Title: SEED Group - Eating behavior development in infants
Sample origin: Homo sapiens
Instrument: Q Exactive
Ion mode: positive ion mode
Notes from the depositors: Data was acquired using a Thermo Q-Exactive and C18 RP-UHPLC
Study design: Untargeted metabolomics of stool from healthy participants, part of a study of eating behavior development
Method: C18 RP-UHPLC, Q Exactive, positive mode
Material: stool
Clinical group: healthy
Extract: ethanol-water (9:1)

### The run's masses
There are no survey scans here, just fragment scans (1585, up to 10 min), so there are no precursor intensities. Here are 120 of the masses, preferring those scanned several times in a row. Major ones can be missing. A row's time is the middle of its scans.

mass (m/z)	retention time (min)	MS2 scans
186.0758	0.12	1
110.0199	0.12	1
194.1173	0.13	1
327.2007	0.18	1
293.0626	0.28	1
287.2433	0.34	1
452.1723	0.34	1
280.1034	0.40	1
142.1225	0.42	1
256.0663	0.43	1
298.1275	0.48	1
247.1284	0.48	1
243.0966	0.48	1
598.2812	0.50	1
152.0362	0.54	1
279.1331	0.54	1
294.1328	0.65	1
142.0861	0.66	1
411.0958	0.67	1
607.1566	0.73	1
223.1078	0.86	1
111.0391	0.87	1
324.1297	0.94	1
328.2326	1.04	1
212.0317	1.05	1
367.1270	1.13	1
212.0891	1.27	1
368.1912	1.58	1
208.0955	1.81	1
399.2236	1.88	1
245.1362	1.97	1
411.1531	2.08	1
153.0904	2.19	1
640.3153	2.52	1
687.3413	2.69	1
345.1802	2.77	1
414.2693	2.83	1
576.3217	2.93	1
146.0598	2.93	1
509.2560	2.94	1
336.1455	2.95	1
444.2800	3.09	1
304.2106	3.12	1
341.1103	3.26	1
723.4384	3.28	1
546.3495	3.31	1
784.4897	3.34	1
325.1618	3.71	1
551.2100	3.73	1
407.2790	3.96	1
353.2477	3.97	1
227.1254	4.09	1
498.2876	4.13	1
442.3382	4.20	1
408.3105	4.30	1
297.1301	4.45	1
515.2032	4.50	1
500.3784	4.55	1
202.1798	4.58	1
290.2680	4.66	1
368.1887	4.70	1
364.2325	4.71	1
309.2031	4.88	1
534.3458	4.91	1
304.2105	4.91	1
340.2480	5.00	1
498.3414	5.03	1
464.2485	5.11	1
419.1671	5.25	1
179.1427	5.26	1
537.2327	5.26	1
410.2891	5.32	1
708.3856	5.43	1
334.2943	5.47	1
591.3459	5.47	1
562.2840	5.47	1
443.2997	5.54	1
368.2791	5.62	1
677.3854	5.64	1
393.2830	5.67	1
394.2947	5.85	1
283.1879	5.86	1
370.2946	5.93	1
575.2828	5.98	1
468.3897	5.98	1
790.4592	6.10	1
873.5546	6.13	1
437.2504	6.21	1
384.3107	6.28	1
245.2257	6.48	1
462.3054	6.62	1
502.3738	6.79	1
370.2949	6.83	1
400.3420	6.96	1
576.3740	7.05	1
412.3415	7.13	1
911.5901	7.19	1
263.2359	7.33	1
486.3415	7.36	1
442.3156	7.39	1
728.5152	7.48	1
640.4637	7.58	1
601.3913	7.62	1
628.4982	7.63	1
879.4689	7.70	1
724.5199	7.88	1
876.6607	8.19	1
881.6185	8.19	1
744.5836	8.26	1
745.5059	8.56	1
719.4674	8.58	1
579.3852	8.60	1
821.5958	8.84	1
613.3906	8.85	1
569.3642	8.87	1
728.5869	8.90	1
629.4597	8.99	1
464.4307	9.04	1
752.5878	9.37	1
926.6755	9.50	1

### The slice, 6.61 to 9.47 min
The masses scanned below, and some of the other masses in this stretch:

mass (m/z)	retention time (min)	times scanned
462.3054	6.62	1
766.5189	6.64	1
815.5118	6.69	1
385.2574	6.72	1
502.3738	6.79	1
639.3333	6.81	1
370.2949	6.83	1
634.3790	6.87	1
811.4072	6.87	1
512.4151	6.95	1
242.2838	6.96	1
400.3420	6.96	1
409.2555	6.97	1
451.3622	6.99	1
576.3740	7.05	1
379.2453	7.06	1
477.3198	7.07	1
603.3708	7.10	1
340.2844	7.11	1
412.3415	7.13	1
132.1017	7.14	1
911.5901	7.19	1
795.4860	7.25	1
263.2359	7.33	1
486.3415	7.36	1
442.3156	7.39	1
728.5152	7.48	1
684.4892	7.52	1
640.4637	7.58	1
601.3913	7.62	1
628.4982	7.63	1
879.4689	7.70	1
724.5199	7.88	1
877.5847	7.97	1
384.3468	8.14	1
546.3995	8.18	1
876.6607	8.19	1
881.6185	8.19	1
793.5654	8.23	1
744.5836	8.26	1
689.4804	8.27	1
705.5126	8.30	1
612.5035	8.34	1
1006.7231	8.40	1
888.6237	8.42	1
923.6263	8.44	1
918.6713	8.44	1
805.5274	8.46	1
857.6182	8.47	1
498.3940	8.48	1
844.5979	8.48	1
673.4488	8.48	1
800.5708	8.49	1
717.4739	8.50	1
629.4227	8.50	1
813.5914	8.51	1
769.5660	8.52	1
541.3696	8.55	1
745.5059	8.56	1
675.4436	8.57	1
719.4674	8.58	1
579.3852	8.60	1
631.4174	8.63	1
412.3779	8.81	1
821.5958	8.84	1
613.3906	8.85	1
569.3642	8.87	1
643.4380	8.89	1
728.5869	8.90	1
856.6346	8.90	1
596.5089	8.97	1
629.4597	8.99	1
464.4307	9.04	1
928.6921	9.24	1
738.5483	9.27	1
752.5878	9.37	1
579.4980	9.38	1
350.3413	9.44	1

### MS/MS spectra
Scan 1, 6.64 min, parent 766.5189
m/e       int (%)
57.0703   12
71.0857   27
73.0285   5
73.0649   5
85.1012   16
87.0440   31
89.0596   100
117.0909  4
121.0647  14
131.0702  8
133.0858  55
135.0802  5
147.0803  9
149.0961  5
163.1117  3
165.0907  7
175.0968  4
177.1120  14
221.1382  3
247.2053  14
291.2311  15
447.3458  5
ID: Low-mass fragments fit 149.0961 C10H13O+, 89.0596 C4H9O2+, 87.0440 C4H7O2+, 85.1012 C6H13+, 73.0649 C4H9O+, 71.0857 C5H11+, 57.0703 C4H9+. No confident formula. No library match.

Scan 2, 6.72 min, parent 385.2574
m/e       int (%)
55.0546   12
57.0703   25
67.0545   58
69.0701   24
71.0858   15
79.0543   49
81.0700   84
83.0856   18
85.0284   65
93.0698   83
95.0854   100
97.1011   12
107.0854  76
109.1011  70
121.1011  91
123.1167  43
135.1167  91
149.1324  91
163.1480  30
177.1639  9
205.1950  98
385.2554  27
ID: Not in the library, but it fragments like MG 18:3 offset by +31.9898 = +O2. (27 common, 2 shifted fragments) That gives C21H36O6 ([M+H]+). Treat the relationship as a lead only.
Annotated peaks: 385.2554 precursor; 177.1639 C13H21+; 163.1480 C12H19+; 149.1324 C11H17+; 135.1167 C10H15+; 123.1167 C9H15+; 121.1011 C9H13+; 109.1011 C8H13+; 107.0854 C8H11+; 97.1011 C7H13+; 95.0854 C7H11+; 93.0698 C7H9+; 83.0856 C6H11+; 81.0700 C6H9+; 79.0543 C6H7+; 69.0701 C5H9+; 67.0545 C5H7+; 57.0703 C4H9+; 55.0546 C4H7+

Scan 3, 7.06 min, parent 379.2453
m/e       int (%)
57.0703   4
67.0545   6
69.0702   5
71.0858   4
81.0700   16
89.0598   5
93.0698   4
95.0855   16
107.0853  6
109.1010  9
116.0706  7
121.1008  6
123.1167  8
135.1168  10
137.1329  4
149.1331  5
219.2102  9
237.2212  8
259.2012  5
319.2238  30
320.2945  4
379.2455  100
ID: Likely formula C20H36O5 ([M+Na]+, ion C20H36NaO5+).
Annotated peaks: 379.2455 precursor; 319.2238 C18H32NaO3+; 237.2212 C16H29O+; 219.2102 C16H27+; 149.1331 C11H17+; 137.1329 C10H17+; 135.1168 C10H15+; 123.1167 C9H15+; 121.1008 C9H13+; 109.1010 C8H13+; 107.0853 C8H11+; 95.0855 C7H11+; 93.0698 C7H9+; 81.0700 C6H9+; 71.0858 C5H11+; 69.0702 C5H9+; 67.0545 C5H7+; 57.0703 C4H9+

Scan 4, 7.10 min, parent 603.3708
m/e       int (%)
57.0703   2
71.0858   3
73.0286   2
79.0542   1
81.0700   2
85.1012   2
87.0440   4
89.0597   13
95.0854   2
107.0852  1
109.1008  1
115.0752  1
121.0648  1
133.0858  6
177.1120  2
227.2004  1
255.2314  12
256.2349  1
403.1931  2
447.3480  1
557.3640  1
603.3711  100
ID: Likely formula C29H56O11 ([M+Na]+, ion C29H56NaO11+). This ion alone may not settle the call.
Annotated peaks: 603.3711 precursor; 557.3640 C28H54NaO9+; 447.3480 C28H47O4+; 403.1931 C17H32NaO9+; 255.2314 C16H31O2+; 227.2004 C14H27O2+; 177.1120 C8H17O4+; 121.0648 C8H9O+; 115.0752 C6H11O2+; 109.1008 C8H13+; 107.0852 C8H11+; 95.0854 C7H11+; 89.0597 C4H9O2+; 87.0440 C4H7O2+; 85.1012 C6H13+; 81.0700 C6H9+; 79.0542 C6H7+; 73.0286 C3H5O2+; 71.0858 C5H11+; 57.0703 C4H9+

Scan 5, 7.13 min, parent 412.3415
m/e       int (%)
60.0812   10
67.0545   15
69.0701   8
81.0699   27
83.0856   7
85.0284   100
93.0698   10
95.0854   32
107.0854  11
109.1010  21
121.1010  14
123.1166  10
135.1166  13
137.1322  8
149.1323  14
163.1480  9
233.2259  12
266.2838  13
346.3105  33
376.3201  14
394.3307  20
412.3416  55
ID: Lipid: CAR 17:1 (C24H45NO4, [M+H]+).
Annotated peaks: 412.3416 precursor; 394.3307 C24H44NO3+; 376.3201 C24H42NO2+; 346.3105 C23H40NO+; 266.2838 C18H36N+; 233.2259 C17H29+; 163.1480 C12H19+; 149.1323 C11H17+; 137.1322 C10H17+; 135.1166 C10H15+; 123.1166 C9H15+; 121.1010 C9H13+; 109.1010 C8H13+; 107.0854 C8H11+; 95.0854 C7H11+; 93.0698 C7H9+; 85.0284 C4H5O2+; 83.0856 C6H11+; 81.0699 C6H9+; 69.0701 C5H9+; 67.0545 C5H7+; 60.0812 C3H10N+

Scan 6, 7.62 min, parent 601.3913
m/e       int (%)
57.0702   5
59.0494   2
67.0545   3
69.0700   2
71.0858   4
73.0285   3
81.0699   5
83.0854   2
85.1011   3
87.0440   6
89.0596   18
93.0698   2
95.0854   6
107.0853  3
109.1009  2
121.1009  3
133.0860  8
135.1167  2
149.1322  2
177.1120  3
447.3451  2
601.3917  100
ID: Likely formula C30H58O10 ([M+Na]+, ion C30H58NaO10+). This ion alone may not settle the call.
Annotated peaks: 601.3917 precursor; 177.1120 C8H17O4+; 149.1322 C11H17+; 135.1167 C10H15+; 121.1009 C9H13+; 109.1009 C8H13+; 107.0853 C8H11+; 95.0854 C7H11+; 93.0698 C7H9+; 89.0596 C4H9O2+; 87.0440 C4H7O2+; 85.1011 C6H13+; 83.0854 C6H11+; 81.0699 C6H9+; 73.0285 C3H5O2+; 71.0858 C5H11+; 69.0700 C5H9+; 67.0545 C5H7+; 59.0494 C3H7O+; 57.0702 C4H9+

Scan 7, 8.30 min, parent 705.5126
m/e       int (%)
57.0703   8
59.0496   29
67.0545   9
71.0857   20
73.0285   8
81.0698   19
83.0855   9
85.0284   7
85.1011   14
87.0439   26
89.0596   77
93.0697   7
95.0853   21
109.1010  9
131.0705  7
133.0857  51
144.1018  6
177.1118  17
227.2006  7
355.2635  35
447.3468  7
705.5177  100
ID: Tentative formulas, best first: C38H73O11+ 0.61. If right, neutral C38H72O11, [M+H]+. Under C38H73O11+: assigned ions: 355.2635 C24H35O2+, 227.2006 C14H27O2+, 131.0705 C6H11O3+, 109.1010 C8H13+, 95.0853 C7H11+, 93.0697 C7H9+, 87.0439 C4H7O2+, 85.1011 C6H13+, 85.0284 C4H5O2+, 83.0855 C6H11+, 81.0698 C6H9+, 73.0285 C3H5O2+, 71.0857 C5H11+, 67.0545 C5H7+, 59.0496 C3H7O+, 57.0703 C4H9+. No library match.

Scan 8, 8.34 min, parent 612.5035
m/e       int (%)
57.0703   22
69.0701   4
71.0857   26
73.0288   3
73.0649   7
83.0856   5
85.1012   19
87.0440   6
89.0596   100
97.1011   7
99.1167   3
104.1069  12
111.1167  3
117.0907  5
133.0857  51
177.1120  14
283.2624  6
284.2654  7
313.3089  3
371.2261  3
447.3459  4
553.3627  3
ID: [M+NH4]+ of C32H66O9; a weak lead is CCCCCCCCCCCCCCCCOCCOCCOCCOCCOCCOCCOCCOCCO or something close to it. Likely class: Organooxygen compounds.
Annotated peaks: 283.2624 C18H35O2+; 117.0907 C6H13O2+; 97.1011 C7H13+; 87.0440 C4H7O2+; 85.1012 C6H13+; 83.0856 C6H11+; 73.0649 C4H9O+; 71.0857 C5H11+; 57.0703 C4H9+

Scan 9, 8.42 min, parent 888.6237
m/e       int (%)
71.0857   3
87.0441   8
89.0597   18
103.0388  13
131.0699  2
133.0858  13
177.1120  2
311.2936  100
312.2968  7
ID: [M+NH4]+ of C44H86O16; a weak lead is CCCCCCCCCCCCCCCCCC(=O)OCCOCCOCCOCCOCCOCCOCCOCCOCCOCCOCCOCCOCC(=O)O or something close to it.
Annotated peaks: 311.2936 C20H39O2+; 103.0388 C4H7O3+; 89.0597 C4H9O2+; 87.0441 C4H7O2+

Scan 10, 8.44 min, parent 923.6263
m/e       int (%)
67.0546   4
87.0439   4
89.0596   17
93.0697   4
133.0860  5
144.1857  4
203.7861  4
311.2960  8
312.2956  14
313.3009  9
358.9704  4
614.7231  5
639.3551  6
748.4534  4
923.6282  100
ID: [M+Na]+ of C46H92O16; a weak lead is CCCCCCCCCCCCCCCCCC(=O)OCCOCCOCCOCCOCCOCCOCCOCCOCCOCCOCCOCCOCCOCCO or something close to it.
Annotated peaks: 923.6282 precursor; 639.3551 C28H56NaO14+; 311.2960 C20H39O2+; 93.0697 C7H9+; 89.0596 C4H9O2+; 87.0439 C4H7O2+; 67.0546 C5H7+

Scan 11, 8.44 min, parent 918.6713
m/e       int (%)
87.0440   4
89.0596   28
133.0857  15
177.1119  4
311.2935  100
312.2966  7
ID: Elutes with scan 10, and the two masses fit one molecule, C46H92O16, as [M+Na]+ there and [M+NH4]+ here. Likely CCCCCCCCCCCCCCCCCC(=O)OCCOCCOCCOCCOCCOCCOCCOCCOCCOCCOCCOCCOCCOCCO or a close isomer (C46H92O16, [M+NH4]+).
Annotated peaks: 311.2935 C20H39O2+; 89.0596 C4H9O2+; 87.0440 C4H7O2+

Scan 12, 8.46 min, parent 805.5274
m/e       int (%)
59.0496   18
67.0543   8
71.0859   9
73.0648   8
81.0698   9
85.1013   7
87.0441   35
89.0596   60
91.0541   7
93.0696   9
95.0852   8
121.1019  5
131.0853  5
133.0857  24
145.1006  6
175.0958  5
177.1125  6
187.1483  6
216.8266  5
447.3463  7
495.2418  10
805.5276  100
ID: Likely formula C40H78O14 ([M+Na]+, ion C40H78NaO14+). This scan alone may not settle the call.
Annotated peaks: 805.5276 precursor; 447.3463 C26H48NaO4+; 187.1483 C14H19+; 177.1125 C8H17O4+; 175.0958 C8H15O4+; 145.1006 C11H13+; 131.0853 C10H11+; 121.1019 C9H13+; 95.0852 C7H11+; 93.0696 C7H9+; 91.0541 C7H7+; 89.0596 C4H9O2+; 87.0441 C4H7O2+; 85.1013 C6H13+; 81.0698 C6H9+; 73.0648 C4H9O+; 71.0859 C5H11+; 67.0543 C5H7+; 59.0496 C3H7O+
Chance of each structure for C40H78O14 [M+Na]+: 39% CCCCCCCCCCCCCCCCCC(=O)OCCOCCOCCOCCOCCOCCOCCOCCOCCOCCOCC(=O)O; 61% other

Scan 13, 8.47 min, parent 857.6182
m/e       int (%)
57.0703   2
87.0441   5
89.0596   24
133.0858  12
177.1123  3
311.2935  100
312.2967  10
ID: Tentative composition C44H89O15+.
Annotated peaks: 311.2935 C20H39O2+; 89.0596 C4H9O2+; 87.0441 C4H7O2+

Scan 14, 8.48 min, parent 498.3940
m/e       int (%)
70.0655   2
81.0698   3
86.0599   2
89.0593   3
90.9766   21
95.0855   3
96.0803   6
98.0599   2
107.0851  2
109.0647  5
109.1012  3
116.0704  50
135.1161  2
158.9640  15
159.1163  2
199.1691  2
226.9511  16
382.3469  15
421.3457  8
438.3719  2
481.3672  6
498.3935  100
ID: Tentative composition C32H52NO3+.
Annotated peaks: 498.3935 precursor; 481.3672 C32H49O3+; 421.3457 C30H45O+; 382.3469 C27H44N+; 116.0704 C5H10NO2+; 109.1012 C8H13+; 109.0647 C7H9O+; 107.0851 C8H11+; 96.0803 C6H10N+; 95.0855 C7H11+; 86.0599 C4H8NO+; 81.0698 C6H9+

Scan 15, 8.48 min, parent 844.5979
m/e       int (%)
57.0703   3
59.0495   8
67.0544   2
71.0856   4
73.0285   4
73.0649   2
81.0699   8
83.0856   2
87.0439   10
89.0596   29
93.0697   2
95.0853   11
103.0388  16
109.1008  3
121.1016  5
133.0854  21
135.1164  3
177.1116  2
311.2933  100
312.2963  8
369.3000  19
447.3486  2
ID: [M+NH4]+ of C42H82O15; a weak lead is CCCCCCCCCCCCCCCCCC(=O)OCCOCCOCCOCCOCCOCCOCCOCCOCCOCCOCCOCC(=O)O or something close to it.
Annotated peaks: 369.3000 C22H41O4+; 311.2933 C20H39O2+; 121.1016 C9H13+; 103.0388 C4H7O3+; 95.0853 C7H11+; 89.0596 C4H9O2+; 87.0439 C4H7O2+; 81.0699 C6H9+; 73.0285 C3H5O2+; 59.0495 C3H7O+

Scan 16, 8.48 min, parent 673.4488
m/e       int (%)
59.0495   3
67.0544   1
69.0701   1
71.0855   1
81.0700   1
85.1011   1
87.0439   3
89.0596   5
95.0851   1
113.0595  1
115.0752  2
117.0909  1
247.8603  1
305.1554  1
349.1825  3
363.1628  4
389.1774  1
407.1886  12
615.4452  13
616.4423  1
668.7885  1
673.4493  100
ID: [M+Na]+ of C34H66O11; a weak lead is CCCCCCCCCCCCCCCCCC(=O)OCCOCCOCCOCCOCCOCCOCCOCC(=O)O or something close to it. Likely class: Carboxylic acids and derivatives.
Annotated peaks: 673.4493 precursor; 389.1774 C16H30NaO9+; 349.1825 C14H30NaO8+; 305.1554 C12H26NaO7+; 117.0909 C6H13O2+; 115.0752 C6H11O2+; 113.0595 C6H9O2+; 95.0851 C7H11+; 89.0596 C4H9O2+; 87.0439 C4H7O2+; 85.1011 C6H13+; 81.0700 C6H9+; 71.0855 C5H11+; 69.0701 C5H9+; 67.0544 C5H7+; 59.0495 C3H7O+

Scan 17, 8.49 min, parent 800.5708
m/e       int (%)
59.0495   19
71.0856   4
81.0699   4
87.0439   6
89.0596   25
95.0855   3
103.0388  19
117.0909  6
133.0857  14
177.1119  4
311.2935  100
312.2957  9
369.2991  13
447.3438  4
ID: Elutes with scan 12, and the two masses fit one molecule, C40H78O14, as [M+Na]+ there and [M+NH4]+ here. Likely CCCCCCCCCCCCCCCCCC(=O)OCCOCCOCCOCCOCCOCCOCCOCCOCCOCCOCC(=O)O or a close isomer (C40H78O14, [M+NH4]+).
Annotated peaks: 369.2991 C22H41O4+; 311.2935 C20H39O2+; 177.1119 C8H17O4+; 117.0909 C6H13O2+; 103.0388 C4H7O3+; 89.0596 C4H9O2+; 87.0439 C4H7O2+; 59.0495 C3H7O+

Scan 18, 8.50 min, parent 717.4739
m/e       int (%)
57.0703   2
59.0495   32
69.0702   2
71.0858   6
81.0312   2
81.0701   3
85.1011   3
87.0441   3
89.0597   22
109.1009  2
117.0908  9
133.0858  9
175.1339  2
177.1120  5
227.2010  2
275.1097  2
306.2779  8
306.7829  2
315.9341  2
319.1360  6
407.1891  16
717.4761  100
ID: [M+Na]+ of C36H70O12; a weak lead is CCCCCCCCCCCCCCCCCC(=O)OCCOCCOCCOCCOCCOCCOCCOCCOCC(=O)O or something close to it.
Annotated peaks: 717.4761 precursor; 319.1360 C12H24NaO8+; 275.1097 C10H20NaO7+; 227.2010 C14H27O2+; 177.1120 C8H17O4+; 117.0908 C6H13O2+; 109.1009 C8H13+; 89.0597 C4H9O2+; 87.0441 C4H7O2+; 85.1011 C6H13+; 81.0701 C6H9+; 81.0312 C3H6NaO+; 71.0858 C5H11+; 69.0702 C5H9+; 59.0495 C3H7O+; 57.0703 C4H9+

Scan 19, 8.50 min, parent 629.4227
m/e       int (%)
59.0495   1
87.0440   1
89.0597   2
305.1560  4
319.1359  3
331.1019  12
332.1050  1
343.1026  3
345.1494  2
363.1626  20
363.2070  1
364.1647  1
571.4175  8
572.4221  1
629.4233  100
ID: Likely CCCCCCCCCCCCCCCCCC(=O)OCCOCCOCCOCCOCCOCCOCC(=O)O or a close isomer (C32H62O10, [M+Na]+).
Annotated peaks: 629.4233 precursor; 363.1626 C14H28NaO9+; 319.1359 C12H24NaO8+; 305.1560 C12H26NaO7+; 89.0597 C4H9O2+; 59.0495 C3H7O+

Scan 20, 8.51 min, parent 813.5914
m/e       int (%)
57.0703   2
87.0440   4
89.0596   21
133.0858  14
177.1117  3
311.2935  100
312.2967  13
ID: [M+H]+ of C42H84O14; a weak lead is CCCCCCCCCCCCCCCCCC(=O)OCCOCCOCCOCCOCCOCCOCCOCCOCCOCCOCCOCCO or something close to it.
Annotated peaks: 311.2935 C20H39O2+; 89.0596 C4H9O2+

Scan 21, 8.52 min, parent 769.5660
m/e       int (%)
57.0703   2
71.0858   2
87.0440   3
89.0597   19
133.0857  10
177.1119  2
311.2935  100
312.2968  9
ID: [M+H]+ of C40H80O13; a weak lead is CCCCCCCCCCCCCCCCCC(=O)OCCOCCOCCOCCOCCOCCOCCOCCOCCOCCOCCO or something close to it.
Annotated peaks: 311.2935 C20H39O2+; 89.0597 C4H9O2+

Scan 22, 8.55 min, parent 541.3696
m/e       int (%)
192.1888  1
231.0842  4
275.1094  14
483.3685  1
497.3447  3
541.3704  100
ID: Likely CCCCCCCCCCCCCCCCCC(=O)OCCOCCOCCOCCOCC(=O)O or a close isomer (C28H54O8, [M+Na]+).
Annotated peaks: 541.3704 precursor; 483.3685 C28H51O6+; 275.1094 C10H20NaO7+; 231.0842 C8H16NaO6+

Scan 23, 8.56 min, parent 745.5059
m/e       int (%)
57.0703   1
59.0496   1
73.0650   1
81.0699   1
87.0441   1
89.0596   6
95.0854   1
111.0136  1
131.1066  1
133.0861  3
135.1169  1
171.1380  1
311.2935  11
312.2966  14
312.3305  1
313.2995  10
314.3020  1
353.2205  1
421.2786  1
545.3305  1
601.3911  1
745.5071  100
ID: Tentative composition C38H74NaO12+.

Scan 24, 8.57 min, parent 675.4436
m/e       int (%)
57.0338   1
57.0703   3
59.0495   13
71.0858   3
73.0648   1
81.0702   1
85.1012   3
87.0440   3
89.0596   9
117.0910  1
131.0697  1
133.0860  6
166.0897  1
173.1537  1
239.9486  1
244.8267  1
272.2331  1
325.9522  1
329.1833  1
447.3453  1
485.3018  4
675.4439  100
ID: Low-mass fragments fit 173.1537 C10H21O2+, 117.0910 C6H13O2+, 89.0596 C4H9O2+, 87.0440 C4H7O2+, 85.1012 C6H13+, 81.0702 C6H9+, 71.0858 C5H11+, 59.0495 C3H7O+, 57.0703 C4H9+, 57.0338 C3H5O+. No confident formula. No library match.

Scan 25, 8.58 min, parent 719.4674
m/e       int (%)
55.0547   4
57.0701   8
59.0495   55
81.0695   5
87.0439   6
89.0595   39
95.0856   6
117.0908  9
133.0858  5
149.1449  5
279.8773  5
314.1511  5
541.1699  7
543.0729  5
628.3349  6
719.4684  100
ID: Low-mass fragments fit 95.0856 C7H11+, 89.0595 C4H9O2+, 87.0439 C4H7O2+, 81.0695 C6H9+, 59.0495 C3H7O+, 57.0701 C4H9+, 55.0547 C4H7+. Tentative formulas, best first: C34H72O13P+ 0.13; C48H63O5+ 0.09. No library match.

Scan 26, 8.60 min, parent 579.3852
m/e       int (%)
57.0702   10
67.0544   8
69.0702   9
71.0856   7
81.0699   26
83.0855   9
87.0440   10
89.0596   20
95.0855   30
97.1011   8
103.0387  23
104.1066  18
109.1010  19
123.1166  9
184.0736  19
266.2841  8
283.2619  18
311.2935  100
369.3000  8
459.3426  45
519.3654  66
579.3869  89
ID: Tentative composition C31H56NaO8+.
Annotated peaks: 579.3869 precursor; 519.3654 C29H52NaO6+; 459.3426 C27H48NaO4+; 369.3000 C22H41O4+; 311.2935 C20H39O2+; 283.2619 C18H35O2+; 123.1166 C9H15+; 109.1010 C8H13+; 103.0387 C4H7O3+; 97.1011 C7H13+; 95.0855 C7H11+; 87.0440 C4H7O2+; 83.0855 C6H11+; 81.0699 C6H9+; 71.0856 C5H11+; 69.0702 C5H9+; 67.0544 C5H7+; 57.0702 C4H9+

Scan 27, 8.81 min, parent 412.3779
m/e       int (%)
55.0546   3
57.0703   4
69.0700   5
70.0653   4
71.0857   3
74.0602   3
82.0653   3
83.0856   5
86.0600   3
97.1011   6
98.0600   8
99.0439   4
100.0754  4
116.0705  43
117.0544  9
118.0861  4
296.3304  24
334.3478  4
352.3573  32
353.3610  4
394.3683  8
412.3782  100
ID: Composition C25H50NO3+; not identified further.
Annotated peaks: 412.3782 precursor; 394.3683 C25H48NO2+; 352.3573 C23H46NO+; 334.3478 C23H44N+; 296.3304 C20H42N+; 118.0861 C5H12NO2+; 117.0544 C5H9O3+; 116.0705 C5H10NO2+; 100.0754 C5H10NO+; 99.0439 C5H7O2+; 98.0600 C5H8NO+; 97.1011 C7H13+; 86.0600 C4H8NO+; 83.0856 C6H11+; 82.0653 C5H8N+; 74.0602 C3H8NO+; 71.0857 C5H11+; 70.0653 C4H8N+; 69.0700 C5H9+; 57.0703 C4H9+; 55.0546 C4H7+

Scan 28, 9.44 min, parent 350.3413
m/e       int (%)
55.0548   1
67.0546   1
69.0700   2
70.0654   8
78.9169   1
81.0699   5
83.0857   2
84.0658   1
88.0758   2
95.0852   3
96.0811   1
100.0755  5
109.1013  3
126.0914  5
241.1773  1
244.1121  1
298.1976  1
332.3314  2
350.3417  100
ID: Likely formula C23H43NO ([M+H]+, ion C23H44NO+).
Annotated peaks: 350.3417 precursor; 332.3314 C23H42N+; 126.0914 C7H12NO+; 109.1013 C8H13+; 100.0755 C5H10NO+; 96.0811 C6H10N+; 95.0852 C7H11+; 88.0758 C4H10NO+; 83.0857 C6H11+; 81.0699 C6H9+; 70.0654 C4H8N+; 69.0700 C5H9+; 67.0546 C5H7+; 55.0548 C4H7+

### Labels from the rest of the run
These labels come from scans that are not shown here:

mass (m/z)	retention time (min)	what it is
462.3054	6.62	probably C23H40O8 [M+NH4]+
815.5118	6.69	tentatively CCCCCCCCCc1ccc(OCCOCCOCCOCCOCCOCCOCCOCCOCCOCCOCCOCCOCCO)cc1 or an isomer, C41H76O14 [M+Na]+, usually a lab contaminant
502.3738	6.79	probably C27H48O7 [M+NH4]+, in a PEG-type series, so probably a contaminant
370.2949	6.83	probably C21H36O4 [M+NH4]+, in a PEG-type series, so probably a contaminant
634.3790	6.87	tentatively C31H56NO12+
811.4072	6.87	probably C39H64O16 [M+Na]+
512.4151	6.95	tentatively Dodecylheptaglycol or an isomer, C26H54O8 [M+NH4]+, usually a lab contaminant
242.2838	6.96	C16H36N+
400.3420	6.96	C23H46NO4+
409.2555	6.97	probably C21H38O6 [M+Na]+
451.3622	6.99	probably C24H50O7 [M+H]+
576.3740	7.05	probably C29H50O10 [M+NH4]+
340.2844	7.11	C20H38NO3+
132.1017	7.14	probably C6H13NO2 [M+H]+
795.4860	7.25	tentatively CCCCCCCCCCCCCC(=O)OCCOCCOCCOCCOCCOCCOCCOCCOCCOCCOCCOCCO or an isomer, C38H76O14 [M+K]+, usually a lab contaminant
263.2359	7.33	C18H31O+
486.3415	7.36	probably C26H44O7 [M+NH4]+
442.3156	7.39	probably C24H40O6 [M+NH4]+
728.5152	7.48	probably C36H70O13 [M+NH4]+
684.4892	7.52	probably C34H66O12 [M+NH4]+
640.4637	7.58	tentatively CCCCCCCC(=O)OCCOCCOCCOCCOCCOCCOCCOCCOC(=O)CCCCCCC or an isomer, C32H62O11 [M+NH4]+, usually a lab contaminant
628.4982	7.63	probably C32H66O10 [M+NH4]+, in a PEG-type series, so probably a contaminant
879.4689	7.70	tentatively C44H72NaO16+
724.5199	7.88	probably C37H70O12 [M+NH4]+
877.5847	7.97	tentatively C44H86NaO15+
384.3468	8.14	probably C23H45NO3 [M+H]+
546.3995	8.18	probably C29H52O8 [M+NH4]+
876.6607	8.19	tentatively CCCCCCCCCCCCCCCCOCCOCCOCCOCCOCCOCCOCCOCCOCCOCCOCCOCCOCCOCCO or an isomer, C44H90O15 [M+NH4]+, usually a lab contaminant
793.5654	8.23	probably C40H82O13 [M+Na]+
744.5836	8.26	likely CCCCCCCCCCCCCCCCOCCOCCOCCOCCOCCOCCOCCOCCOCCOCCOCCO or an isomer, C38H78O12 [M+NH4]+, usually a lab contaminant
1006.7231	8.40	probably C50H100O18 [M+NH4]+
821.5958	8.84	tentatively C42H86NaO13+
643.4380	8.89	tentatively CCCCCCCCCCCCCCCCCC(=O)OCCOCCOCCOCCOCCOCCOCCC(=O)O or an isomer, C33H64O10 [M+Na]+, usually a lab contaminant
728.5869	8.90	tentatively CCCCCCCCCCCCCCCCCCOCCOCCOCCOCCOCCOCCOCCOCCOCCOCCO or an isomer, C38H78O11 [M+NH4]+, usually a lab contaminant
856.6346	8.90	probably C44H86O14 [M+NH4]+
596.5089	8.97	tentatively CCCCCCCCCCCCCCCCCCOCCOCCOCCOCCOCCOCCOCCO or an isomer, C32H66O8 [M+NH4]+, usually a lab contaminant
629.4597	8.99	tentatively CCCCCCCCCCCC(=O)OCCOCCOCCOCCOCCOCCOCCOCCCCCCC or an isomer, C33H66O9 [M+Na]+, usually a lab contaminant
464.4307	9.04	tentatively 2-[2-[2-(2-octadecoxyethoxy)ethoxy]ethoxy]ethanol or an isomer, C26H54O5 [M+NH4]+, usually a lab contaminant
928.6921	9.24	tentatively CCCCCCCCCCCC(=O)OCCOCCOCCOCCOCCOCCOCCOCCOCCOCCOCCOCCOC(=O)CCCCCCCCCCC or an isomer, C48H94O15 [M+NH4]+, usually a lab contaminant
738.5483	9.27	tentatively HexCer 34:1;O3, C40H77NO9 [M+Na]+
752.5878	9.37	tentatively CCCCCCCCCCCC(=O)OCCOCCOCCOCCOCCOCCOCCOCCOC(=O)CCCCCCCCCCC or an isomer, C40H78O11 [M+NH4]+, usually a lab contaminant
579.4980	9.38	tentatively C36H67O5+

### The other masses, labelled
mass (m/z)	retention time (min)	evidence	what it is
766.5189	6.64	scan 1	unknown
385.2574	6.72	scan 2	probably C21H36O6 [M+H]+
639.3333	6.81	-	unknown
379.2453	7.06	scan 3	probably C20H36O5 [M+Na]+
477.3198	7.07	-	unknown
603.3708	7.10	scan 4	probably C29H56O11 [M+Na]+
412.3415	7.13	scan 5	CAR 17:1, C24H45NO4 [M+H]+
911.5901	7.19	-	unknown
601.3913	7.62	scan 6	probably C30H58O10 [M+Na]+
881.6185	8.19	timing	probably [M+Na]+ of the molecule that gives 876.6607 (C44H90O15), usually a lab contaminant
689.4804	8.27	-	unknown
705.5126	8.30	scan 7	unknown
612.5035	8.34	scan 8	tentatively CCCCCCCCCCCCCCCCOCCOCCOCCOCCOCCOCCOCCOCCO or an isomer, C32H66O9 [M+NH4]+, usually a lab contaminant
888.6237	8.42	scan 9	tentatively CCCCCCCCCCCCCCCCCC(=O)OCCOCCOCCOCCOCCOCCOCCOCCOCCOCCOCCOCCOCC(=O)O or an isomer, C44H86O16 [M+NH4]+, usually a lab contaminant
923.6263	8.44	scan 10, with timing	probably [M+Na]+ of the molecule that gives 918.6713 (C46H92O16), usually a lab contaminant
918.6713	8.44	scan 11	likely CCCCCCCCCCCCCCCCCC(=O)OCCOCCOCCOCCOCCOCCOCCOCCOCCOCCOCCOCCOCCOCCO or an isomer, C46H92O16 [M+NH4]+, usually a lab contaminant
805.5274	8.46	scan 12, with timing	probably [M+Na]+ of the molecule that gives 800.5708 (C40H78O14), usually a lab contaminant
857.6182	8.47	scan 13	tentatively C44H89O15+
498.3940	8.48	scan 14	tentatively C32H52NO3+
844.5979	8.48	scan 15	tentatively CCCCCCCCCCCCCCCCCC(=O)OCCOCCOCCOCCOCCOCCOCCOCCOCCOCCOCCOCC(=O)O or an isomer, C42H82O15 [M+NH4]+, usually a lab contaminant
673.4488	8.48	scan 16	tentatively CCCCCCCCCCCCCCCCCC(=O)OCCOCCOCCOCCOCCOCCOCCOCC(=O)O or an isomer, C34H66O11 [M+Na]+, usually a lab contaminant
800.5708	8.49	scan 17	likely CCCCCCCCCCCCCCCCCC(=O)OCCOCCOCCOCCOCCOCCOCCOCCOCCOCCOCC(=O)O or an isomer, C40H78O14 [M+NH4]+, usually a lab contaminant
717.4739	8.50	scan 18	tentatively CCCCCCCCCCCCCCCCCC(=O)OCCOCCOCCOCCOCCOCCOCCOCCOCC(=O)O or an isomer, C36H70O12 [M+Na]+, usually a lab contaminant
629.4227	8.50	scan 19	likely CCCCCCCCCCCCCCCCCC(=O)OCCOCCOCCOCCOCCOCCOCC(=O)O or an isomer, C32H62O10 [M+Na]+, usually a lab contaminant
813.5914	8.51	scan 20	tentatively CCCCCCCCCCCCCCCCCC(=O)OCCOCCOCCOCCOCCOCCOCCOCCOCCOCCOCCOCCO or an isomer, C42H84O14 [M+H]+, usually a lab contaminant
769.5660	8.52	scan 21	tentatively CCCCCCCCCCCCCCCCCC(=O)OCCOCCOCCOCCOCCOCCOCCOCCOCCOCCOCCO or an isomer, C40H80O13 [M+H]+, usually a lab contaminant
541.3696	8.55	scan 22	likely CCCCCCCCCCCCCCCCCC(=O)OCCOCCOCCOCCOCC(=O)O or an isomer, C28H54O8 [M+Na]+, usually a lab contaminant
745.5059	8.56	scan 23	tentatively C38H74NaO12+
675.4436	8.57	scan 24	unknown
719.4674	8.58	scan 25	unknown
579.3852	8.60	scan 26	tentatively C31H56NaO8+
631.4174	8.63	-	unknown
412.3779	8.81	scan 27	C25H50NO3+
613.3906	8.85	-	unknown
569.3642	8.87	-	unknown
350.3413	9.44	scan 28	probably C23H43NO [M+H]+

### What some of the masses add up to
- At 8.19 min, 2 masses probably come from one molecule, tentatively CCCCCCCCCCCCCCCCOCCOCCOCCOCCOCCOCCOCCOCCOCCOCCOCCOCCOCCOCCO or an isomer (C44H90O15), usually a lab contaminant: 876.6607 [M+NH4]+ and 881.6185 [M+Na]+.
- At 8.44 min, 2 masses probably come from one molecule, likely CCCCCCCCCCCCCCCCCC(=O)OCCOCCOCCOCCOCCOCCOCCOCCOCCOCCOCCOCCOCCOCCO or an isomer (C46H92O16), usually a lab contaminant: 918.6713 [M+NH4]+ and 923.6263 [M+Na]+.
- At 8.49 min, 2 masses probably come from one molecule, likely CCCCCCCCCCCCCCCCCC(=O)OCCOCCOCCOCCOCCOCCOCCOCCOCCOCCOCC(=O)O or an isomer (C40H78O14), usually a lab contaminant: 800.5708 [M+NH4]+ and 805.5274 [M+Na]+.